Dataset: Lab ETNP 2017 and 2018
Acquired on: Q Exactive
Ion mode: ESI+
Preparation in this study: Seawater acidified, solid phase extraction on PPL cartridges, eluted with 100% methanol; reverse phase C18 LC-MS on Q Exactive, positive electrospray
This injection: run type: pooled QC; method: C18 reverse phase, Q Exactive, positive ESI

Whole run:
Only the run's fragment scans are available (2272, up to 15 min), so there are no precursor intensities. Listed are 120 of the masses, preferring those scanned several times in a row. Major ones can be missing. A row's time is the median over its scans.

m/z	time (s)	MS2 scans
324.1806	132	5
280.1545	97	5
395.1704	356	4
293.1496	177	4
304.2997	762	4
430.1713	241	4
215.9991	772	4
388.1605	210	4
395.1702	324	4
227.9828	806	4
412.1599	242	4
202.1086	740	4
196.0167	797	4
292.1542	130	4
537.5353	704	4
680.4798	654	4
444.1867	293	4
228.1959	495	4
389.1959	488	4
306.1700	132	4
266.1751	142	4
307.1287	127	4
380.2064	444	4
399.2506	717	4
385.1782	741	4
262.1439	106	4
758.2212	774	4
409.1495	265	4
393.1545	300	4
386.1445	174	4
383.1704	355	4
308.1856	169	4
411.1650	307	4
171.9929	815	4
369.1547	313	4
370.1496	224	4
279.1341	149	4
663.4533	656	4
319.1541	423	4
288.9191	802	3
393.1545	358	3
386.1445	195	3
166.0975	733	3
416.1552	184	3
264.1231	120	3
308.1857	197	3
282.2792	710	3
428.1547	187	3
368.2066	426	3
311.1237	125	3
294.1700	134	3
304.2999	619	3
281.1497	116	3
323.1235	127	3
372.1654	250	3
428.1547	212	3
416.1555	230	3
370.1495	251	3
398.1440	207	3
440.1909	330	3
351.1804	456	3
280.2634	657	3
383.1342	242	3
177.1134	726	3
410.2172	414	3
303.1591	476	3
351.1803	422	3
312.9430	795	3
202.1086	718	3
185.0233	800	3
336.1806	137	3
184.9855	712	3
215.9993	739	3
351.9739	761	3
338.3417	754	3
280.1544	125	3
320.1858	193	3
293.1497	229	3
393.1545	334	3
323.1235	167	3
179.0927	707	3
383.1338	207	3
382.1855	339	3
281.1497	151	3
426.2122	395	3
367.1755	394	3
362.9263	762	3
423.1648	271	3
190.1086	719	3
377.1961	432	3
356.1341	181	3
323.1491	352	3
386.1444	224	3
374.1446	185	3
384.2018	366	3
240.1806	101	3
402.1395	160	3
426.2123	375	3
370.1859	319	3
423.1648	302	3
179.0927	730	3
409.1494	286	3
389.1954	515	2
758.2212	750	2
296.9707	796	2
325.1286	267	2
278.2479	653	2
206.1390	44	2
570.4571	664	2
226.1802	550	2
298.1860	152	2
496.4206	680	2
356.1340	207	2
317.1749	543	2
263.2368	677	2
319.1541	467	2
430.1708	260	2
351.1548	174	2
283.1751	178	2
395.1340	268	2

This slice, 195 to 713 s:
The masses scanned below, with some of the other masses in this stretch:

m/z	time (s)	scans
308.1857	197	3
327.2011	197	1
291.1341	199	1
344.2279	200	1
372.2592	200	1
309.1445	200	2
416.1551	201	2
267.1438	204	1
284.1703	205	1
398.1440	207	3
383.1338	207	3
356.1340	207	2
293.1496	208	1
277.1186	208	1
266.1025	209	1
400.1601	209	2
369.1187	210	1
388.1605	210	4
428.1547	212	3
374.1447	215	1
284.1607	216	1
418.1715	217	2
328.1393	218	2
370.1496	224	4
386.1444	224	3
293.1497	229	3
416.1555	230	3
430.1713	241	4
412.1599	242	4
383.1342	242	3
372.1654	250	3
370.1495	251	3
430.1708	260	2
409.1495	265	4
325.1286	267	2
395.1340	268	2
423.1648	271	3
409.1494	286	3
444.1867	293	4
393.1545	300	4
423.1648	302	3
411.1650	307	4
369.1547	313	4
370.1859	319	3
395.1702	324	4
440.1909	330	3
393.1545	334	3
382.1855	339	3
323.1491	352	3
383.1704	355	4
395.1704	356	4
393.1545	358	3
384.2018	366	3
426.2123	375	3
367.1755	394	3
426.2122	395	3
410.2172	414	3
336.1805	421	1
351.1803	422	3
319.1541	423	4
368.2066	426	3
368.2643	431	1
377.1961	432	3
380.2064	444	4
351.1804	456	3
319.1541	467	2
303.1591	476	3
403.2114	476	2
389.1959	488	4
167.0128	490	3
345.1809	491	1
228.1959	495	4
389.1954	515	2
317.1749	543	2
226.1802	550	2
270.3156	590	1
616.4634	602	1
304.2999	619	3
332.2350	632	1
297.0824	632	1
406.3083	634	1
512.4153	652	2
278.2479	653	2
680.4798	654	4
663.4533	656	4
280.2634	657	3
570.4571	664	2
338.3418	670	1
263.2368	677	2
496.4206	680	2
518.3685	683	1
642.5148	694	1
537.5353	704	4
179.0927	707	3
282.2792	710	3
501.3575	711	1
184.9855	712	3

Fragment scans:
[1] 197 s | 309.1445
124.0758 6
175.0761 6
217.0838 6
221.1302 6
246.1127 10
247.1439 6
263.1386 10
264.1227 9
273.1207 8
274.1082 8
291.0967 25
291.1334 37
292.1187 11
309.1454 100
Composition C15H21N2O5+; not identified further. Estimated probability 0.99.
Annotated peaks: 124.0758 C7H10NO+ | 175.0761 C11H11O2+ | 246.1127 C14H16NO3+ | 247.1439 C14H19N2O2+ | 263.1386 C14H19N2O3+ | 264.1227 C14H18NO4+ | 274.1082 C15H16NO4+ | 291.1334 C15H19N2O4+ | 292.1187 C15H18NO5+ | 309.1454 C15H21N2O5+ (precursor)

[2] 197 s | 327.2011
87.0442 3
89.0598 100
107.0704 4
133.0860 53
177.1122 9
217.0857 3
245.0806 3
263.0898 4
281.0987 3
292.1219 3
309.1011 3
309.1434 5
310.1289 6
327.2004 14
[M+H]+ of C14H30O8; probably heptaethylene glycol, OCCOCCOCCOCCOCCOCCOCCO or a near isomer. Estimated probability 0.70.
Annotated peaks: 89.0598 C4H9O2+ | 133.0860 C6H13O3+ | 177.1122 C8H17O4+ | 327.2004 C14H31O8+ (precursor)
Ranked candidates for C14H30O8 [M+H]+: heptaethylene glycol, OCCOCCOCCOCCOCCOCCOCCO 14% | something else 86%

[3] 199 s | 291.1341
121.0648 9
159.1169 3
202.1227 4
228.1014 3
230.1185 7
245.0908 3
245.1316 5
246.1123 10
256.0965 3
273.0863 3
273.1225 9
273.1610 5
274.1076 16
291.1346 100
Composition C15H19N2O4+; not identified further. Estimated probability 0.98.
Annotated peaks: 121.0648 C8H9O+ | 159.1169 C12H15+ | 202.1227 C13H16NO+ | 228.1014 C14H14NO2+ | 230.1185 C14H16NO2+ | 246.1123 C14H16NO3+ | 256.0965 C15H14NO3+ | 274.1076 C15H16NO4+ | 291.1346 C15H19N2O4+ (precursor)

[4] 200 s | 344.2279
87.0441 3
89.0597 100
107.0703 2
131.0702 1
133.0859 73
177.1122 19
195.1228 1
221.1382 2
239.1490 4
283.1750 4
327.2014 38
Appears at about the same time as scan 2, and the two masses fit one molecule, C14H30O8, as [M+H]+ there and [M+NH4]+ here. Best structure, with high confidence: heptaethylene glycol, OCCOCCOCCOCCOCCOCCOCCO (C14H30O8, [M+NH4]+). Estimated probability 0.96.
Annotated peaks: 89.0597 C4H9O2+ from *CCOCCO | 133.0859 C6H13O3+ from *CCOCCOCCO | 177.1122 C8H17O4+ from *CCOCCOCCOCCO | 327.2014 C14H31O8+
Ranked candidates for C14H30O8 [M+NH4]+: heptaethylene glycol, OCCOCCOCCOCCOCCOCCOCCO 96% | something else 4%

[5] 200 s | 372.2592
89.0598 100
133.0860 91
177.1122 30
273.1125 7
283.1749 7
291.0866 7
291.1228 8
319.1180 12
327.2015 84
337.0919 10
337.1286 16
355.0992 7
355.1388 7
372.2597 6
Ion C16H38NO8+, likely [M+NH4]+ of C16H34O8; structure open. Estimated probability 0.95. Likely class: Organooxygen compounds.
Annotated peaks: 89.0598 C4H9O2+ | 133.0860 C6H13O3+ | 177.1122 C8H17O4+ | 283.1749 C12H27O7+ | 327.2015 C14H31O8+ | 372.2597 C16H38NO8+ (precursor)
Ranked candidates for C16H34O8 [M+NH4]+: CCOCCOCCOCCOCCOCCOCCOCCO 20% | something else 80%

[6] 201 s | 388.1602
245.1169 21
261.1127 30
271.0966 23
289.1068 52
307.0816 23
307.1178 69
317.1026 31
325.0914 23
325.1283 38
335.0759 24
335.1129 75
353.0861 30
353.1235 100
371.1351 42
Ion C17H26NO9+, likely [M+NH4]+ of C17H22O9; structure open. Estimated probability 0.97. Likely class: Prenol lipids.
Annotated peaks: 245.1169 C15H17O3+ | 261.1127 C15H17O4+ | 271.0966 C16H15O4+ | 289.1068 C16H17O5+ | 307.0816 C15H15O7+ | 307.1178 C16H19O6+ | 317.1026 C17H17O6+ | 325.0914 C15H17O8+ | 325.1283 C16H21O7+ | 335.1129 C17H19O7+ | 353.1235 C17H21O8+ | 371.1351 C17H23O9+

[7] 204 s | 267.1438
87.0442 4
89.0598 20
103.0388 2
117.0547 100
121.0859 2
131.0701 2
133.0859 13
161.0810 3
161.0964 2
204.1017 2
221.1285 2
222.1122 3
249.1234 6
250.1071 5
Ion C11H23O7+, likely [M+H]+ of C11H22O7; structure open. Estimated probability 1.00. Likely class: Carboxylic acids and derivatives.
Annotated peaks: 89.0598 C4H9O2+ | 117.0547 C5H9O3+ | 133.0859 C6H13O3+
Ranked candidates for C11H22O7 [M+H]+: COC(=O)COCCOCCOCCOCCO 22% | something else 78%

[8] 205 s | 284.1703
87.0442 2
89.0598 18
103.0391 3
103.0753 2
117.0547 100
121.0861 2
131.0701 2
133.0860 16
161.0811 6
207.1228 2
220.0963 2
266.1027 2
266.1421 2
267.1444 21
Elutes with scan 7, and the two masses fit one molecule, C11H22O7, as [M+H]+ there and [M+NH4]+ here. [M+NH4]+ of C11H22O7; best candidate, uncertain: COC(=O)COCCOCCOCCOCCO. Estimated probability 0.69. Likely class: Carboxylic acids and derivatives.
Annotated peaks: 89.0598 C4H9O2+ | 117.0547 C5H9O3+ | 133.0860 C6H13O3+ | 267.1444 C11H23O7+
Ranked candidates for C11H22O7 [M+NH4]+: COC(=O)COCCOCCOCCOCCO 69% | something else 31%

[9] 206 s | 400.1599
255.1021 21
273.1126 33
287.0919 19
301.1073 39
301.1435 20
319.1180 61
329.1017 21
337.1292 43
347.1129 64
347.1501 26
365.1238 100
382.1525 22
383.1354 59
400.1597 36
Ion C18H26NO9+, likely [M+NH4]+ of C18H22O9; structure open. Estimated probability 0.95.
Annotated peaks: 255.1021 C16H15O3+ | 273.1126 C16H17O4+ | 287.0919 C16H15O5+ | 301.1073 C17H17O5+ | 319.1180 C17H19O6+ | 329.1017 C18H17O6+ | 337.1292 C17H21O7+ | 347.1129 C18H19O7+ | 365.1238 C18H21O8+ | 400.1597 C18H26NO9+ (precursor)

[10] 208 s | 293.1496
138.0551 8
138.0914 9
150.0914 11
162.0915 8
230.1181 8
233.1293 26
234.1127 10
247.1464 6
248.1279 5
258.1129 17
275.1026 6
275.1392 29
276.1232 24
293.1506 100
Composition C15H21N2O4+; not identified further. Estimated probability 0.98.
Annotated peaks: 138.0551 C7H8NO2+ | 138.0914 C8H12NO+ | 150.0914 C9H12NO+ | 162.0915 C10H12NO+ | 230.1181 C14H16NO2+ | 233.1293 C13H17N2O2+ | 234.1127 C13H16NO3+ | 248.1279 C14H18NO3+ | 258.1129 C15H16NO3+ | 275.1392 C15H19N2O3+ | 276.1232 C15H18NO4+ | 293.1506 C15H21N2O4+ (precursor)
Ranked candidates for C15H20N2O4 [M+H]+: Bripiodionen, CC(C)C1OC(=C2C(=O)C(CC(N)=O)N=C2O)C=CC1C 11% | Epiderstatin, CC1CC(C)C(O)=NC1=CC(=O)CC1CC(=O)N=C(O)C1 11% | something else 78%

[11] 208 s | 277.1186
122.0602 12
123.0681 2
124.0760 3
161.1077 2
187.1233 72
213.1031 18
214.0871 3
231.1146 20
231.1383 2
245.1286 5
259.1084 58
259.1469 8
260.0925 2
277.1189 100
Composition C14H17N2O4+; not identified further. Estimated probability 1.00.
Annotated peaks: 122.0602 C7H8NO+ | 124.0760 C7H10NO+ | 187.1233 C12H15N2+ | 213.1031 C13H13N2O+ | 259.1084 C14H15N2O3+ | 277.1189 C14H17N2O4+ (precursor)

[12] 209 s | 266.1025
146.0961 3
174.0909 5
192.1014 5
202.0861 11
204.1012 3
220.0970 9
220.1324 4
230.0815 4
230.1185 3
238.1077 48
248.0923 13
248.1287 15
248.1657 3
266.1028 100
Composition C13H16NO5+; not identified further. Estimated probability 0.99.
Annotated peaks: 146.0961 C10H12N+ | 174.0909 C11H12NO+ | 192.1014 C11H14NO2+ | 202.0861 C12H12NO2+ | 204.1012 C12H14NO2+ | 220.0970 C12H14NO3+ | 230.0815 C13H12NO3+ | 238.1077 C12H16NO4+ | 248.0923 C13H14NO4+ | 266.1028 C13H16NO5+ (precursor)

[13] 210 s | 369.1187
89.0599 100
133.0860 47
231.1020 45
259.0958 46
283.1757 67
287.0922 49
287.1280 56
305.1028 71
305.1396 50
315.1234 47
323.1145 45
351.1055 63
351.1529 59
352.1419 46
Ion C17H21O9+, likely [M+H]+ of C17H20O9; structure open. Estimated probability 0.94.
Annotated peaks: 89.0599 C4H9O2+ | 133.0860 C6H13O3+ | 231.1020 C14H15O3+ | 259.0958 C15H15O4+ | 287.0922 C16H15O5+ | 305.1028 C16H17O6+

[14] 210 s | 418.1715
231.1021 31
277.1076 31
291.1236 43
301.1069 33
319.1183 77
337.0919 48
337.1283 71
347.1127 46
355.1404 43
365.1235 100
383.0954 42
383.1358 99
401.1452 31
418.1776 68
Ion C18H28NO10+, likely [M+NH4]+ of C18H24O10; structure open. Estimated probability 0.98.
Annotated peaks: 277.1076 C15H17O5+ | 291.1236 C16H19O5+ | 301.1069 C17H17O5+ | 319.1183 C17H19O6+ | 337.0919 C16H17O8+ | 337.1283 C17H21O7+ | 347.1127 C18H19O7+ | 365.1235 C18H21O8+ | 401.1452 C18H25O10+

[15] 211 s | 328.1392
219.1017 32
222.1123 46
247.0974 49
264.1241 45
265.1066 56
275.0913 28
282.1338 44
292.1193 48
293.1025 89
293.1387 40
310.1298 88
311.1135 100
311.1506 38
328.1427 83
Composition C15H22NO7+; not identified further. Estimated probability 1.00.
Annotated peaks: 219.1017 C13H15O3+ | 222.1123 C12H16NO3+ | 247.0974 C14H15O4+ | 264.1241 C14H18NO4+ | 265.1066 C14H17O5+ | 275.0913 C15H15O5+ | 282.1338 C14H20NO5+ | 293.1025 C15H17O6+ | 310.1298 C15H20NO6+ | 311.1135 C15H19O7+ | 328.1427 C15H22NO7+ (precursor)

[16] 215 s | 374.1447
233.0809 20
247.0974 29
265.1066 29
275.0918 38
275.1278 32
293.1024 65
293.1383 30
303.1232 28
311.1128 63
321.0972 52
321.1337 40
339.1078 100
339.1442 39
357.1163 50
Ion C16H24NO9+, likely [M+NH4]+ of C16H20O9; structure open. Estimated probability 0.99.
Annotated peaks: 233.0809 C13H13O4+ | 247.0974 C14H15O4+ | 265.1066 C14H17O5+ | 275.0918 C15H15O5+ | 293.1024 C15H17O6+ | 311.1128 C15H19O7+ | 321.0972 C16H17O7+ | 339.1078 C16H19O8+

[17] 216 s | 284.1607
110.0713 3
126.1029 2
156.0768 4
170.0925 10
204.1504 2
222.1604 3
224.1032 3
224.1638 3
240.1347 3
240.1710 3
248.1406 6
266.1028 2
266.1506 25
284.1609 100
Tentative composition C13H22N3O4+. Estimated probability 0.85.
Annotated peaks: 110.0713 C5H8N3+ | 126.1029 C6H12N3+ | 156.0768 C6H10N3O2+ | 170.0925 C7H12N3O2+ | 204.1504 C12H18N3+ | 222.1604 C12H20N3O+ | 224.1032 C10H14N3O3+ | 240.1347 C11H18N3O3+ | 240.1710 C12H22N3O2+ | 266.1506 C13H20N3O3+ | 284.1609 C13H22N3O4+ (precursor)

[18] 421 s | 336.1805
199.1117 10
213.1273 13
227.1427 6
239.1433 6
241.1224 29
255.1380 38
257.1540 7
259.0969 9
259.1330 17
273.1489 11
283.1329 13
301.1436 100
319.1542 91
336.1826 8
Level 3: related to the [M+NH4]+ ion of Psilostachyin B, C=C1C(=O)OC2C1CCC(C)=C1CCC(=O)OC12C, with +C3H4O (+56.0262 Da). Ion C18H26NO5+, neutral C18H22O5. Treat the relationship as a lead only.
Annotated peaks: 199.1117 C14H15O+ | 213.1273 C15H17O+ | 227.1427 C16H19O+ | 241.1224 C16H17O2+ | 255.1380 C17H19O2+ | 257.1540 C17H21O2+ | 259.0969 C15H15O4+ | 259.1330 C16H19O3+ | 273.1489 C17H21O3+ | 283.1329 C18H19O3+ | 301.1436 C18H21O4+ | 319.1542 C18H23O5+ | 336.1826 C18H26NO5+ (precursor)

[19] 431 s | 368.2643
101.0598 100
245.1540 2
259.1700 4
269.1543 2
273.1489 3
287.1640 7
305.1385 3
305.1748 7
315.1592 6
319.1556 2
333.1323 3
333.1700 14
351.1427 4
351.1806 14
Ion C17H38NO7+, likely [M+NH4]+ of C17H34O7; structure open. Estimated probability 0.90.
Annotated peaks: 101.0598 C5H9O2+

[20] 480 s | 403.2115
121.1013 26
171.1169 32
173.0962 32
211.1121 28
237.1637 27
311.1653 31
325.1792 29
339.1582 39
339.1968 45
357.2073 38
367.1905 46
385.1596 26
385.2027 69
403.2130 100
Ion C23H31O6+, likely [M+H]+ of C23H30O6; structure open. Estimated probability 0.84.
Annotated peaks: 121.1013 C9H13+ | 171.1169 C13H15+ | 173.0962 C12H13O+ | 211.1121 C15H15O+ | 237.1637 C18H21+ | 311.1653 C20H23O3+ | 325.1792 C21H25O3+ | 339.1582 C21H23O4+ | 339.1968 C22H27O3+ | 357.2073 C22H29O4+ | 367.1905 C23H27O4+ | 403.2130 C23H31O6+ (precursor)
Ranked candidates for C23H30O6 [M+H]+: CC12CCC3C(CCC4(O)CC(=O)CCC34C=O)C1(O)CCC2C1=CC(=O)OC1 26% | CC12CCC3C(=CCC4CC(O)C(O)CC43C=O)C1(O)CCC2C1=CC(=O)OC1 11% | CC12CCC(=O)C=C1CC(C(=O)O)C1C2C(O)CC2(C)C1CCC21CCC(=O)O1 4% | something else 59%

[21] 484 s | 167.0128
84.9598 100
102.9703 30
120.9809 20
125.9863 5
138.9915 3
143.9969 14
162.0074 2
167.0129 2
Likely inorganic or metal-containing ion. Estimated probability 0.80.

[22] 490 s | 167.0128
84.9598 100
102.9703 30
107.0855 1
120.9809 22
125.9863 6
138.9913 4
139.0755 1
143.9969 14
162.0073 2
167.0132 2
Likely inorganic or metal-containing ion. Estimated probability 0.80.

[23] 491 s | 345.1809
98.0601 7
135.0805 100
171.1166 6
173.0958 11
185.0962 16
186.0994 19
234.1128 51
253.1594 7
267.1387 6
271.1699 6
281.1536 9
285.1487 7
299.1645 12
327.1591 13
Composition C19H25N2O4+; not identified further. Estimated probability 0.97.
Annotated peaks: 98.0601 C5H8NO+ | 135.0805 C9H11O+ | 171.1166 C13H15+ | 173.0958 C12H13O+ | 185.0962 C13H13O+ | 234.1128 C13H16NO3+ | 253.1594 C18H21O+ | 267.1387 C18H19O2+ | 271.1699 C18H23O2+ | 285.1487 C18H21O3+

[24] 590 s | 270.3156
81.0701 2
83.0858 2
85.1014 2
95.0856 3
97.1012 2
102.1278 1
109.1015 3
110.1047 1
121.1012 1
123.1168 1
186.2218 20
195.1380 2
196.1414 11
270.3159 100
Composition C18H40N+; not identified further. Estimated probability 0.99. Likely class: Organonitrogen compounds.
Annotated peaks: 83.0858 C6H11+ | 85.1014 C6H13+ | 97.1012 C7H13+ | 102.1278 C6H16N+ | 186.2218 C12H28N+ | 270.3159 C18H40N+ (precursor)

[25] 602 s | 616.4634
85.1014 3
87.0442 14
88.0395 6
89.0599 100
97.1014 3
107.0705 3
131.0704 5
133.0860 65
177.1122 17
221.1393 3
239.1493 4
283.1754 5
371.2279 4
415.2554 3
Composition C30H66NO11+; not identified further. Estimated probability 0.99. Likely class: Organooxygen compounds.
Annotated peaks: 87.0442 C4H7O2+ | 89.0599 C4H9O2+ | 131.0704 C6H11O3+ | 133.0860 C6H13O3+ | 177.1122 C8H17O4+ | 283.1754 C12H27O7+ | 371.2279 C16H35O9+

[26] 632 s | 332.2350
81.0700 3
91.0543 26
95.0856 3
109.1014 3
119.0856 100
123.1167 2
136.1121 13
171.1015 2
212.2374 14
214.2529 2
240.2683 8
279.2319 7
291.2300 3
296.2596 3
Formula candidates: C17H35NO3P+, score 0.20. Low-mass fragments fit 136.1121 C9H14N+, 119.0856 C9H11+, 91.0543 C7H7+. Possible markers: 91.0543 (benzyl or tropylium).

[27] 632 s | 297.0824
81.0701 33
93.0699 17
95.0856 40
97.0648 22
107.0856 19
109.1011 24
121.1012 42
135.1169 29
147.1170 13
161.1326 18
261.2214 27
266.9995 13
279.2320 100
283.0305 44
Low-mass fragments fit 97.0648 C6H9O+, 95.0856 C7H11+, 93.0699 C7H9+, 81.0701 C6H9+.

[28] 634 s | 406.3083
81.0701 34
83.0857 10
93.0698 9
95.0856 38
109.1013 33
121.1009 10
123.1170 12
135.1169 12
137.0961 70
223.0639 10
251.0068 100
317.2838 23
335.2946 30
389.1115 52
Low-mass fragments fit 137.0961 C9H13O+, 135.1169 C10H15+, 123.1170 C9H15+, 121.1009 C9H13+, 109.1013 C8H13+, 95.0856 C7H11+, 93.0698 C7H9+, 83.0857 C6H11+, 81.0701 C6H9+.

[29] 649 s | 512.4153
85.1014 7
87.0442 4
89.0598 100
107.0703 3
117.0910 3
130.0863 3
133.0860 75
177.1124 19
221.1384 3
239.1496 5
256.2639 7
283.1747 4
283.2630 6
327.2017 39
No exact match. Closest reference: Polidocanol, CCCCCCCCCCCCOCCOCCOCCOCCOCCOCCOCCOCCOCCO ([M+NH4]+ 600.4681), shifted by -88.0524 (-C4H8O2). Formula C26H54O8, [M+NH4]+. The scaffold is a hypothesis.
Annotated peaks: 85.1014 C6H13+ | 87.0442 C4H7O2+ | 89.0598 C4H9O2+ | 107.0703 C4H11O3+ | 117.0910 C6H13O2+ | 133.0860 C6H13O3+ | 177.1124 C8H17O4+ | 221.1384 C10H21O5+ | 239.1496 C10H23O6+ | 283.1747 C12H27O7+ | 327.2017 C14H31O8+

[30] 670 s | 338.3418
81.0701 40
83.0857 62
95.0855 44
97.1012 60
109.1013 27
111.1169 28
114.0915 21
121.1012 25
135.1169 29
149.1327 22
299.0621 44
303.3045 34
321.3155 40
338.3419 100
C22H43NO, seen as [M+H]+: FA 22:1 amide. (fatty acid amide).
Annotated peaks: 81.0701 C6H9+ | 83.0857 C6H11+ | 95.0855 C7H11+ | 97.1012 C7H13+ | 109.1013 C8H13+ | 111.1169 C8H15+ | 114.0915 C6H12NO+ | 121.1012 C9H13+ | 135.1169 C10H15+ | 149.1327 C11H17+ | 303.3045 C22H39+ | 321.3155 C22H41O+ | 338.3419 C22H44NO+ (precursor)

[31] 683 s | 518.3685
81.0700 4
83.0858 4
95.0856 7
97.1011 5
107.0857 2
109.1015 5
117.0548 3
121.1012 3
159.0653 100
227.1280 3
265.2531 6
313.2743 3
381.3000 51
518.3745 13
Ion C27H52NO8+, likely [M+NH4]+ of C27H48O8; structure open. Estimated probability 0.99.
Annotated peaks: 81.0700 C6H9+ | 95.0856 C7H11+ | 97.1011 C7H13+ | 109.1015 C8H13+ | 159.0653 C7H11O4+ | 265.2531 C18H33O+ | 381.3000 C23H41O4+ | 518.3745 C27H52NO8+ (precursor)
Ranked candidates for C27H48O8 [M+NH4]+: 2,3-diacetyloxypropyl 12-acetyloxyoctadecanoate, CCCCCCC(CCCCCCCCCCC(=O)OCC(COC(C)=O)OC(C)=O)OC(C)=O 45% | 1,3-diacetyloxypropan-2-yl 12-acetyloxyoctadecanoate, CCCCCCC(CCCCCCCCCCC(=O)OC(COC(C)=O)COC(C)=O)OC(C)=O 7% | CCCCCCCC(CCCCCCCCCC(=O)OCC(COC(C)=O)OC(C)=O)OC(C)=O 6% | 2,3-diacetyloxypropyl 9-acetyloxyoctadecanoate, CCCCCCCCCC(CCCCCCCC(=O)OCC(COC(C)=O)OC(C)=O)OC(C)=O 4% | 1,3-diacetyloxypropan-2-yl 10-acetyloxyoctadecanoate, CCCCCCCCC(CCCCCCCCC(=O)OC(COC(C)=O)COC(C)=O)OC(C)=O 3% | something else 35%

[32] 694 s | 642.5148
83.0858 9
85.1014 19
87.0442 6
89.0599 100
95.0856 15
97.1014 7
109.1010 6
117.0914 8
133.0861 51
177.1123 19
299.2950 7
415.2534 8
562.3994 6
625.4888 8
Level 3: related to the [M+NH4]+ ion of Polidocanol, CCCCCCCCCCCCOCCOCCOCCOCCOCCOCCOCCOCCOCCO, with +C3H6 (+42.0470 Da). Formula C33H68O10, [M+NH4]+. The link is tentative.
Annotated peaks: 83.0858 C6H11+ | 85.1014 C6H13+ | 87.0442 C4H7O2+ | 89.0599 C4H9O2+ | 97.1014 C7H13+ | 117.0914 C6H13O2+ | 133.0861 C6H13O3+ | 177.1123 C8H17O4+ | 299.2950 C19H39O2+ | 415.2534 C18H39O10+ | 625.4888 C33H69O10+

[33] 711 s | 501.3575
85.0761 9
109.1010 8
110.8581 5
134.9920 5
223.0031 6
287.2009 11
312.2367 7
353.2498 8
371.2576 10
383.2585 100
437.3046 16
Composition C31H49O5+; not identified further. Estimated probability 0.95.
Annotated peaks: 109.1010 C8H13+ | 287.2009 C19H27O2+ | 371.2576 C24H35O3+ | 383.2585 C25H35O3+ | 437.3046 C29H41O3+

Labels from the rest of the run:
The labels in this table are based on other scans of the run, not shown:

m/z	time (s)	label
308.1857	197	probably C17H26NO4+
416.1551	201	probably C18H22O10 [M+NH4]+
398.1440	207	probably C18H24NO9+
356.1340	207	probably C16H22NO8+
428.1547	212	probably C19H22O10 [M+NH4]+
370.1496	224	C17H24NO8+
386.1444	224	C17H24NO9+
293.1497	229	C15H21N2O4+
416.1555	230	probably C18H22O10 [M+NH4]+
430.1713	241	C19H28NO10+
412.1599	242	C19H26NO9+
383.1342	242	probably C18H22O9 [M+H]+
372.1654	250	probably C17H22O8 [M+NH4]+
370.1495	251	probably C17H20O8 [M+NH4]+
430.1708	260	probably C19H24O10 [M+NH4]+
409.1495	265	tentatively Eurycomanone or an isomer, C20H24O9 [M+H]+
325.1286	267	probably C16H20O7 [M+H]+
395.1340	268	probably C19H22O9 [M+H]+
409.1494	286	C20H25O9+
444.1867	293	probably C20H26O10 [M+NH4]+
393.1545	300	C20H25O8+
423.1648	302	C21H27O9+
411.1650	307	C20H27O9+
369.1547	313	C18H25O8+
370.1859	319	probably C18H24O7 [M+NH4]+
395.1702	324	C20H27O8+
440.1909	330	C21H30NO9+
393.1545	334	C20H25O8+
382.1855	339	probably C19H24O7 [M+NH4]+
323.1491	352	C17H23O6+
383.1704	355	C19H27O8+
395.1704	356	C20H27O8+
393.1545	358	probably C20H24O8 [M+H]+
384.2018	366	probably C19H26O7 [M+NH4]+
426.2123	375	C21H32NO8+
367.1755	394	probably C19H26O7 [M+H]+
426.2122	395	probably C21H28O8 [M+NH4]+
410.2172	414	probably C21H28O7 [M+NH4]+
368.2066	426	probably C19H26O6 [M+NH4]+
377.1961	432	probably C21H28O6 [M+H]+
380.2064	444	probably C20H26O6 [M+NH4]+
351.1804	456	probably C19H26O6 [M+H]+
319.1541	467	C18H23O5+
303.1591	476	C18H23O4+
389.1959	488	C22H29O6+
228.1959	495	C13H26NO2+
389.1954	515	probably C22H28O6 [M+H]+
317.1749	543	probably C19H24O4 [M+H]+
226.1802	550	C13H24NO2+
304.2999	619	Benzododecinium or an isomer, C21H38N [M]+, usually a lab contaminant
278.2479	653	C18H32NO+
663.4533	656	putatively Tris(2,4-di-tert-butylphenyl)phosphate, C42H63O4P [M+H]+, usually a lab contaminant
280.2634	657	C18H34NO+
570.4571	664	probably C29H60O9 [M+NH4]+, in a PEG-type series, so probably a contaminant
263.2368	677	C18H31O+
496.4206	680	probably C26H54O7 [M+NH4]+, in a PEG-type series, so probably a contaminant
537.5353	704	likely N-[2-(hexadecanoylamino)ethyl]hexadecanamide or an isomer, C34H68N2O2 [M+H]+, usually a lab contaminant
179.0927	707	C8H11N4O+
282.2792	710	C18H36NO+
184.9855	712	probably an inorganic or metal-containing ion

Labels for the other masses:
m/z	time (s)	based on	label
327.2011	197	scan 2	likely heptaethylene glycol or an isomer, C14H30O8 [M+H]+, usually a lab contaminant
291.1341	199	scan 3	C15H19N2O4+
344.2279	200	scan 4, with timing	probably [M+NH4]+ of the molecule that gives 327.2011 (likely heptaethylene glycol or an isomer), usually a lab contaminant
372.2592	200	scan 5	probably C16H34O8 [M+NH4]+
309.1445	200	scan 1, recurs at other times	C15H21N2O5+ (perhaps background, or a peak's tail)
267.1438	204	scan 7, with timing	probably [M+H]+ of the molecule that gives 284.1703 (tentatively COC(=O)COCCOCCOCCOCCO), usually a lab contaminant
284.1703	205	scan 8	tentatively COC(=O)COCCOCCOCCOCCO, C11H22O7 [M+NH4]+, usually a lab contaminant
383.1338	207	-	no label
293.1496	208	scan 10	C15H21N2O4+
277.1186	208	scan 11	C14H17N2O4+
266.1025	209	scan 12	C13H16NO5+
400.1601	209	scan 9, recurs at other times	probably C18H22O9 [M+NH4]+ (perhaps background, or a peak's tail)
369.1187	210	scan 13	probably C17H20O9 [M+H]+
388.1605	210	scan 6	probably C17H22O9 [M+NH4]+
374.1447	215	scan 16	probably C16H20O9 [M+NH4]+
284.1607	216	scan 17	tentatively C13H22N3O4+
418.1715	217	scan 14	probably C18H24O10 [M+NH4]+
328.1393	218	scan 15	C15H22NO7+
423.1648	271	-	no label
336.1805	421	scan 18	probably C18H22O5 [M+NH4]+
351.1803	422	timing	probably [M+H]+ of the molecule that gives 368.2066 (C19H26O6)
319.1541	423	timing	probably [M+H]+ of the molecule that gives 336.1805 (C18H22O5)
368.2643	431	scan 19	probably C17H34O7 [M+NH4]+
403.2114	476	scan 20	probably C23H30O6 [M+H]+
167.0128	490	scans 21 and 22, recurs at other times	probably an inorganic or metal-containing ion (perhaps background, or a peak's tail)
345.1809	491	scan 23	C19H25N2O4+
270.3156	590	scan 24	C18H40N+
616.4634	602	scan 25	C30H66NO11+
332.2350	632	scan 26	no label
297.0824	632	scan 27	no label
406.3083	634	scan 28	no label
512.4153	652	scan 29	probably C26H54O8 [M+NH4]+, in a PEG-type series, so probably a contaminant
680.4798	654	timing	probably [M+NH4]+ of the molecule that gives 663.4533 (putatively Tris(2,4-di-tert-butylphenyl)phosphate), usually a lab contaminant
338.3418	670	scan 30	putatively FA 22:1 amide, C22H43NO [M+H]+, usually a lab contaminant
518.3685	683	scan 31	probably C27H48O8 [M+NH4]+
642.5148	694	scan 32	probably C33H68O10 [M+NH4]+
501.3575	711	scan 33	C31H49O5+

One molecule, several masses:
- At 197 s, 2 masses probably come from one molecule, likely heptaethylene glycol or an isomer (C14H30O8), usually a lab contaminant: 327.2011 [M+H]+ and 344.2279 [M+NH4]+.
- At 205 s, 2 masses probably come from one molecule, tentatively COC(=O)COCCOCCOCCOCCO (C11H22O7), usually a lab contaminant: 284.1703 [M+NH4]+ and 267.1438 [M+H]+.
- At 421 s, 2 masses probably come from one molecule, C18H22O5: 336.1805 [M+NH4]+ and 319.1541 [M+H]+.
- At 426 s, 2 masses probably come from one molecule, C19H26O6: 368.2066 [M+NH4]+ and 351.1803 [M+H]+.
- At 656 s, 2 masses probably come from one molecule, putatively Tris(2,4-di-tert-butylphenyl)phosphate (C42H63O4P), usually a lab contaminant: 663.4533 [M+H]+ and 680.4798 [M+NH4]+.